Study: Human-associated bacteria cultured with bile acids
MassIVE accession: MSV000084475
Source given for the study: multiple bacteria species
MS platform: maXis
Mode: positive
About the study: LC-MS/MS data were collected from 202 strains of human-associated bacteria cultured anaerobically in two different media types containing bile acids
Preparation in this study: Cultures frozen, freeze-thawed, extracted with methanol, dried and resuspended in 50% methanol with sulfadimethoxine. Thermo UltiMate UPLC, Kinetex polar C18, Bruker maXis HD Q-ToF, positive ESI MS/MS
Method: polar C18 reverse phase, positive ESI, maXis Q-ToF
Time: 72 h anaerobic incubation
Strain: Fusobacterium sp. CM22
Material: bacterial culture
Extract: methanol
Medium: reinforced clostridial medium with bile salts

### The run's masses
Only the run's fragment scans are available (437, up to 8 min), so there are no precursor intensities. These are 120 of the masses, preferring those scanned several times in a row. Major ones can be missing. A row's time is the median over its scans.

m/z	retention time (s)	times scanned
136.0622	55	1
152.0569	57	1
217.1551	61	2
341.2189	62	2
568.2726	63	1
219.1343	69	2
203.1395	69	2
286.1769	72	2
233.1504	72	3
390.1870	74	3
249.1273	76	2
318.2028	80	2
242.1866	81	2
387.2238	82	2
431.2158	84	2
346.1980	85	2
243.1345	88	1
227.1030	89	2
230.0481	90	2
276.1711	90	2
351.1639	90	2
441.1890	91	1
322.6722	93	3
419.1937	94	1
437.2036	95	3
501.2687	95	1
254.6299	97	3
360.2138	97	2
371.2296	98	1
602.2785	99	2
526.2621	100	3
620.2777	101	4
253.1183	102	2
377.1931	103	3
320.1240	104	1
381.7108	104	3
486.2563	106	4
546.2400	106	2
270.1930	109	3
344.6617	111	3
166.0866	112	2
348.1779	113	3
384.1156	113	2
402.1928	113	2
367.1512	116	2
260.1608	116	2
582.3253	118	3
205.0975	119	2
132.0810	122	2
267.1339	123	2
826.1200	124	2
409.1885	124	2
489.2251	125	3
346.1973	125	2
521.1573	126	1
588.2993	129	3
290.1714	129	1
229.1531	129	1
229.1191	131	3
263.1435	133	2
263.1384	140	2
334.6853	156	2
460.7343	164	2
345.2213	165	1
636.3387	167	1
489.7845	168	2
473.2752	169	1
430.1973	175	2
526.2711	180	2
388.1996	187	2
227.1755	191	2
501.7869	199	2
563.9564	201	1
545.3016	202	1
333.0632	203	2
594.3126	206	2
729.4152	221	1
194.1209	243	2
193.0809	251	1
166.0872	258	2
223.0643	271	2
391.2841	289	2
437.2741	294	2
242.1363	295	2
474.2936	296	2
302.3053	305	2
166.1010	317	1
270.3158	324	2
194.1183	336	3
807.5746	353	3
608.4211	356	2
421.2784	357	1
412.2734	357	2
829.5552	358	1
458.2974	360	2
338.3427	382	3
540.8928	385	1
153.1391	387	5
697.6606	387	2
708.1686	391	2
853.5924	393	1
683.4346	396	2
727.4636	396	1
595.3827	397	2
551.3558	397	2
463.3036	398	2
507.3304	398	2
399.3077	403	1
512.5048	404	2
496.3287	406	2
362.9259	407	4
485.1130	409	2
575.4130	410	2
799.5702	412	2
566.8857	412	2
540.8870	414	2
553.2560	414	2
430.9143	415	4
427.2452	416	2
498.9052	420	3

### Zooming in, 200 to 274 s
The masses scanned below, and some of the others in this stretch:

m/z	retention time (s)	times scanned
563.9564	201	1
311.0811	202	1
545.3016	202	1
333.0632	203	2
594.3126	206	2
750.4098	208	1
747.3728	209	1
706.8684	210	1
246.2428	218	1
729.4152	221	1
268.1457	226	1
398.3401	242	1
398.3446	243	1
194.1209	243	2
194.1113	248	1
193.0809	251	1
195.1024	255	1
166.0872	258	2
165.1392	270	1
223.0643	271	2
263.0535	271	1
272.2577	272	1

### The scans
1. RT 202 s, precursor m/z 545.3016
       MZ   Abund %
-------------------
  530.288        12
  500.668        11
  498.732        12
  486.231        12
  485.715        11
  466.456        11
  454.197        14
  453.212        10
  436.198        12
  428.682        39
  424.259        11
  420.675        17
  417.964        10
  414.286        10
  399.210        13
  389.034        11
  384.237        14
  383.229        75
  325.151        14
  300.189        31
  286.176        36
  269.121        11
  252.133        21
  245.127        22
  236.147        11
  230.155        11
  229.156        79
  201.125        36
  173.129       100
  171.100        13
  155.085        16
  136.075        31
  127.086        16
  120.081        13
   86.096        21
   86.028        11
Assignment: Small ions: 155.085 C12H11+, 120.081 C8H10N+, 86.096 C5H12N+. No confident formula. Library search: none.

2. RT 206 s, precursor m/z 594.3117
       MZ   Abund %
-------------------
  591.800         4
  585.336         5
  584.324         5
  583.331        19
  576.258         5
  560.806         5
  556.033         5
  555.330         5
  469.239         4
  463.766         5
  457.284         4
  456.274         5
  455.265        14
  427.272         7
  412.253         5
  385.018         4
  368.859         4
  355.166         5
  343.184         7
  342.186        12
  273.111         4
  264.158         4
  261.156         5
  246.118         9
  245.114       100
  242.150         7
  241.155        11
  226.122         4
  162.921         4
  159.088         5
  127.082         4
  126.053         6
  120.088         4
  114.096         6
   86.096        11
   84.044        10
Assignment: Small ions: 86.096 C5H12N+, 84.044 C4H6NO+. No confident formula. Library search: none.

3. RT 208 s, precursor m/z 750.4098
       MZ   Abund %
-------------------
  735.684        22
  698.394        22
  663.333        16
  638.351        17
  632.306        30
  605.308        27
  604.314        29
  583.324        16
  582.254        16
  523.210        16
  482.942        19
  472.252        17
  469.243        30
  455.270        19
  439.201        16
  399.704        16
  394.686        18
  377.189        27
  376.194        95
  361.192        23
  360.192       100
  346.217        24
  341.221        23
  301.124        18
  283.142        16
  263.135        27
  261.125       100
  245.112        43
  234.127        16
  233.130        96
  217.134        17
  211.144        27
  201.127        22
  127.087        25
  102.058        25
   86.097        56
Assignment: Small ions: 127.087 C6H11N2O+, 86.097 C5H12N+. No confident formula. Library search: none.

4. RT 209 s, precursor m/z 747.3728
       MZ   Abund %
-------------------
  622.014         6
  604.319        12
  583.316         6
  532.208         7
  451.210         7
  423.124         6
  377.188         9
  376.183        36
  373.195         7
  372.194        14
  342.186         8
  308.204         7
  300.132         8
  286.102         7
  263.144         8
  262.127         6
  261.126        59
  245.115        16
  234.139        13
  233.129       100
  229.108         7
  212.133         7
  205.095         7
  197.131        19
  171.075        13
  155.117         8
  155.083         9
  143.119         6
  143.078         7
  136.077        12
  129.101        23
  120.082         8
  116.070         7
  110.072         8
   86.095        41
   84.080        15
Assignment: C39H51N6O9+; most likely C39H50N6O9 as [M+H]+. No structure assigned. This scan alone may not settle the call. Estimated probability 0.78.
Fragment ions:
  m/z 532.208 C29H30N3O7+
  m/z 263.144 C19H19O+
  m/z 261.126 C17H15N3+•
  m/z 245.115 C11H13N6O+
  m/z 234.139 C18H18+•
  m/z 233.129 C13H17N2O2+
  m/z 155.117 C8H15N2O+
  m/z 143.119 C7H15N2O+
  m/z 116.070 C5H10NO2+
  m/z 110.072 C5H8N3+
  m/z 86.095 C5H12N+
  m/z 84.080 C5H10N+

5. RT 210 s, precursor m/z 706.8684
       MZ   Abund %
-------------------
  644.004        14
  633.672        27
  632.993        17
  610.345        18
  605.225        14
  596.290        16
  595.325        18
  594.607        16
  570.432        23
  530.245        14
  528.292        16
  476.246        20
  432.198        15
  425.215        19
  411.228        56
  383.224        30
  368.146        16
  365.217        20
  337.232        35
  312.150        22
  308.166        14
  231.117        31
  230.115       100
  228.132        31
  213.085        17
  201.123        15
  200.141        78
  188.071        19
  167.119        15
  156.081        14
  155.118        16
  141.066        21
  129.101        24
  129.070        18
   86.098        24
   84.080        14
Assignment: Small ions: 156.081 C11H10N+, 155.118 C8H15N2O+, 129.070 C10H9+, 84.080 C5H10N+. No confident formula. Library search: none.

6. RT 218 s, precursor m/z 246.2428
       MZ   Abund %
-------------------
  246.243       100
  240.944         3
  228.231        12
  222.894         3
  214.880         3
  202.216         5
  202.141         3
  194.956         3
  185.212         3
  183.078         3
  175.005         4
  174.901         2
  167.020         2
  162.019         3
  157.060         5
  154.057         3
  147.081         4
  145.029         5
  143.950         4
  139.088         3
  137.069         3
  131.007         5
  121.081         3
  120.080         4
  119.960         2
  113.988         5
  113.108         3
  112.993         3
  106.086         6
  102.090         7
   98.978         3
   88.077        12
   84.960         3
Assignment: Ion formula C14H32NO2+; adduct and structure open.

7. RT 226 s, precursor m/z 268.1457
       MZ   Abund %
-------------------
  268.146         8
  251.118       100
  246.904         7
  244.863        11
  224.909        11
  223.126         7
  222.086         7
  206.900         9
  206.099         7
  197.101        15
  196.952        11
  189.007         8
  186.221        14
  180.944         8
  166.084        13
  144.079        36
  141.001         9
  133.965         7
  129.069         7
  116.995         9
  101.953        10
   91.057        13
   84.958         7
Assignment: Ion formula probably C16H18N3O+. This scan alone may not settle the call. Some main peaks are unassigned, so the spectrum may be mixed.

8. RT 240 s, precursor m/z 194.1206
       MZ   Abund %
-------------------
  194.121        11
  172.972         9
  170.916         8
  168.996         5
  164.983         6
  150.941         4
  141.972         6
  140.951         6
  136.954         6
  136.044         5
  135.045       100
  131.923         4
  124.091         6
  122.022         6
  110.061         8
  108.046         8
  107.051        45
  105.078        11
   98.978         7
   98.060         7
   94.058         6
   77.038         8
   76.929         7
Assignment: No confident formula. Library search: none.

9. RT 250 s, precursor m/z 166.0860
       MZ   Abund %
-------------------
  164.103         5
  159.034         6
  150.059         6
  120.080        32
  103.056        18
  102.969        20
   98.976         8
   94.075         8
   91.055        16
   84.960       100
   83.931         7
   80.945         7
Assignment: Ion formula probably C9H12NO2+. This spectrum alone may not be enough to confirm it. Some main peaks are unassigned, so the spectrum may be mixed.

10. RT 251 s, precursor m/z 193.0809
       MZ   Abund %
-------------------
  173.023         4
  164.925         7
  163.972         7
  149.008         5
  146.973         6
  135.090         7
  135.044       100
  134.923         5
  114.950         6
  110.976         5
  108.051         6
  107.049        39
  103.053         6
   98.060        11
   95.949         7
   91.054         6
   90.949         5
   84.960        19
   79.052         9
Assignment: No confident formula. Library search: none.

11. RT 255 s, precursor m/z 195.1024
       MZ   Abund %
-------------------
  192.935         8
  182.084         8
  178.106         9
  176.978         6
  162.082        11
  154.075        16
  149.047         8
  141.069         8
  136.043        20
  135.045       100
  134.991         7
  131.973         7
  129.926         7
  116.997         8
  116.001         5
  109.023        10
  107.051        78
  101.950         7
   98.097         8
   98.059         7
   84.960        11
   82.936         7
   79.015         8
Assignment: Ion formula probably C11H15O3+. This scan alone may not settle the call.

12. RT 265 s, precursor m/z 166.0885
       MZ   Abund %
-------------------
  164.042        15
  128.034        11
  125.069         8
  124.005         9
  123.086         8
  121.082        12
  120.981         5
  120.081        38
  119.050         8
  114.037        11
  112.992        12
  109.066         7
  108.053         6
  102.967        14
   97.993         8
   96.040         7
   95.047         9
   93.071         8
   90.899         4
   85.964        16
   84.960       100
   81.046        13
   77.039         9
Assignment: Small ions: 93.071 C7H9+, 77.039 C6H5+. No confident formula. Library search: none.

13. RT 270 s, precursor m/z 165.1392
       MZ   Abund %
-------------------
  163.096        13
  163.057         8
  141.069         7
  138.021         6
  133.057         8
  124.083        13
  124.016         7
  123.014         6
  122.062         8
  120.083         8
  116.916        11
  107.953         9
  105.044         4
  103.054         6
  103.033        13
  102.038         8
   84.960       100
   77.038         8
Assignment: Small ions: 77.038 C6H5+. No confident formula. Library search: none.

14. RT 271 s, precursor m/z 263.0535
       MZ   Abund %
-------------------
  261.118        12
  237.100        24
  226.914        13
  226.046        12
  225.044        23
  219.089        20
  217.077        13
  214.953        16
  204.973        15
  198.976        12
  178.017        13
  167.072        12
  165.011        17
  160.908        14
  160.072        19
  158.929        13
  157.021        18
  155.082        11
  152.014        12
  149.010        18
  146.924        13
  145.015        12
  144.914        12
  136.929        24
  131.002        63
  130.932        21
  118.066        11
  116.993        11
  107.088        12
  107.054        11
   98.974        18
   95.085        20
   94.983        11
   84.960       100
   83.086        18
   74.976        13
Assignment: Small ions: 95.085 C7H11+. No confident formula. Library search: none.

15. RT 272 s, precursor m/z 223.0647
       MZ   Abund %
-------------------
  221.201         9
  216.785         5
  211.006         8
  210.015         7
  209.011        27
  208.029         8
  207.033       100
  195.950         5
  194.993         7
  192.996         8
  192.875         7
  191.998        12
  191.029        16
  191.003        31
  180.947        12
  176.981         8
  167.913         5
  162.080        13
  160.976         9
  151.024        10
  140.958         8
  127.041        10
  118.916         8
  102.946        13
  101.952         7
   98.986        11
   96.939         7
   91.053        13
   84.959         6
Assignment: Ion formula probably C9H19S3+. This scan alone may not settle the call. Some main peaks are unassigned, so the spectrum may be mixed.

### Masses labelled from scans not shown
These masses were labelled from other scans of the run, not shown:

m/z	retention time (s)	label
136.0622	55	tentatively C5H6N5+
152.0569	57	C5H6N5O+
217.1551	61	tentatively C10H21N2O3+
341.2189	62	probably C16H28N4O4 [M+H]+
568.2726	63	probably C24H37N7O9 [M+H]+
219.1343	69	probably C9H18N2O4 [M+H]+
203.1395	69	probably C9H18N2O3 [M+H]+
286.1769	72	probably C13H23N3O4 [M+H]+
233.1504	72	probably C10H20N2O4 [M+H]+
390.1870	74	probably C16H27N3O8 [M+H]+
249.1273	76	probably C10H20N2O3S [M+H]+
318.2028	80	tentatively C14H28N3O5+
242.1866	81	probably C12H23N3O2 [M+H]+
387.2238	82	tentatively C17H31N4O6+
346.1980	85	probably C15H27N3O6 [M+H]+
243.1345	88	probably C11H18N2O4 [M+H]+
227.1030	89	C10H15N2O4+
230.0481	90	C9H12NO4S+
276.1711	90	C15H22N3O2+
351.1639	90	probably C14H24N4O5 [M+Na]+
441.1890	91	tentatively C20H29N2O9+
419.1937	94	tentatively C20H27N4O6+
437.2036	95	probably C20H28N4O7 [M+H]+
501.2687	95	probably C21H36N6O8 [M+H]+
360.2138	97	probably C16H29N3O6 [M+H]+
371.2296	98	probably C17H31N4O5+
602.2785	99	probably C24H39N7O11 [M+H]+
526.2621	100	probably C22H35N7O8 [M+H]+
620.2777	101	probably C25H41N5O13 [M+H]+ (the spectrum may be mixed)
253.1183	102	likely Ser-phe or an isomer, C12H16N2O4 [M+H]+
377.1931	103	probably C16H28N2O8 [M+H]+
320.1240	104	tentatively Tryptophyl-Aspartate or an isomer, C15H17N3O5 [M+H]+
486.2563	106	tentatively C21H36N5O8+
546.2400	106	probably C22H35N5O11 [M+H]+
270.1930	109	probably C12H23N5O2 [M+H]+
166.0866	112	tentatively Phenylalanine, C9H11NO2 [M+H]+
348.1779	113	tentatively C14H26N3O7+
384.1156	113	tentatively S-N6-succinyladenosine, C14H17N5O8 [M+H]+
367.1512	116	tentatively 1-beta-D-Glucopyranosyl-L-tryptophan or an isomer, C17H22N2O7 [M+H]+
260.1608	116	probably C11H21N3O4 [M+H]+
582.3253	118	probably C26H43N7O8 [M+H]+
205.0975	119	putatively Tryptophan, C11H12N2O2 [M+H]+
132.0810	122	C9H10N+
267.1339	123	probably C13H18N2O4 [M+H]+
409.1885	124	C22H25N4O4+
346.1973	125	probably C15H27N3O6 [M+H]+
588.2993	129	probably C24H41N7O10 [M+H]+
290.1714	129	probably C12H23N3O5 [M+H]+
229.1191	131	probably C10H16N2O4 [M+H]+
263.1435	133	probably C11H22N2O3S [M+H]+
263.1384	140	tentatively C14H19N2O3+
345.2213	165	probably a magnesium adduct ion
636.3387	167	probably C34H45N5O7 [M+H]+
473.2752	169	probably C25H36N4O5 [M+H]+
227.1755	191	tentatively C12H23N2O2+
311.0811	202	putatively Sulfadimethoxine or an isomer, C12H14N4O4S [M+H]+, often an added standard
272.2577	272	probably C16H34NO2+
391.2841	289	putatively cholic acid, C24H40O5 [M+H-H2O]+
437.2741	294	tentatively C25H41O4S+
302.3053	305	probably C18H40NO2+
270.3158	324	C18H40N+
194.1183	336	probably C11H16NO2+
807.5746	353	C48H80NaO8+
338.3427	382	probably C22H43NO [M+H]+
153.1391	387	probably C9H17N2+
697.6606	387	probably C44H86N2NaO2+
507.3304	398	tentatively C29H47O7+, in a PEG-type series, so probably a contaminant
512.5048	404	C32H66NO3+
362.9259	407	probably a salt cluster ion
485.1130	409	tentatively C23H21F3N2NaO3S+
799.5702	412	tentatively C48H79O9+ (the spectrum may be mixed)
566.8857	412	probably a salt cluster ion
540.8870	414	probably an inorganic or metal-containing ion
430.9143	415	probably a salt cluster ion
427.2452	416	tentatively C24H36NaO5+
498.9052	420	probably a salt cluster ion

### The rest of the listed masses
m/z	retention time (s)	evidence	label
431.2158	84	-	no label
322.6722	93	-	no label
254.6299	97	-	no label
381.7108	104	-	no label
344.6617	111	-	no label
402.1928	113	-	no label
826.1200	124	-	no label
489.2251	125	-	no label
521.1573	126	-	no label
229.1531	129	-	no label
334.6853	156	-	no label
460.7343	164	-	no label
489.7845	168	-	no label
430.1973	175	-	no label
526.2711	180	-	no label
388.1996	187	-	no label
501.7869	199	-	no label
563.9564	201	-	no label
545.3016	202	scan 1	no label
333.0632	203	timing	probably [M+Na]+ of the molecule that gives 311.0811 (putatively Sulfadimethoxine or an isomer), often an added standard
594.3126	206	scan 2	no label
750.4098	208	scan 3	no label
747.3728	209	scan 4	probably C39H50N6O9 [M+H]+
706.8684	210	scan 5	no label
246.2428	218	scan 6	probably C14H32NO2+
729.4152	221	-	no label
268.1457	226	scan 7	tentatively C16H18N3O+ (the spectrum may be mixed)
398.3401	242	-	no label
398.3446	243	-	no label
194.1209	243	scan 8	no label
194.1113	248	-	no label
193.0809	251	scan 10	no label
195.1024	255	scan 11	tentatively C11H15O3+
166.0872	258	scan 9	tentatively C9H12NO2+ (the spectrum may be mixed)
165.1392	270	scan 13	no label
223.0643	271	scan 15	tentatively C9H19S3+ (the spectrum may be mixed)
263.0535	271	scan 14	no label
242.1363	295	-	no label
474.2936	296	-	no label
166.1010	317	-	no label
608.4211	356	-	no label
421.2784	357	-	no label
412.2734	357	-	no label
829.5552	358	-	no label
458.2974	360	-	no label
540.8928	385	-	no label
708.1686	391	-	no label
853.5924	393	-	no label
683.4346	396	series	probably an ethoxylated polymer, in a series 44.026 Da apart in neutral mass
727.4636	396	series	probably an ethoxylated polymer, in a series 44.026 Da apart in neutral mass
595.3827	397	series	probably an ethoxylated polymer, in a series 44.026 Da apart in neutral mass
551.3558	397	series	probably an ethoxylated polymer, in a series 44.026 Da apart in neutral mass
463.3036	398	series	probably an ethoxylated polymer, in a series 44.026 Da apart in neutral mass
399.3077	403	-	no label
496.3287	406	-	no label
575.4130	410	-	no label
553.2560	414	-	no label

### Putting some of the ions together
- At 202 s, 2 masses probably come from one molecule, putatively Sulfadimethoxine or an isomer (C12H14N4O4S), often an added standard: 311.0811 [M+H]+ and 333.0632 [M+Na]+.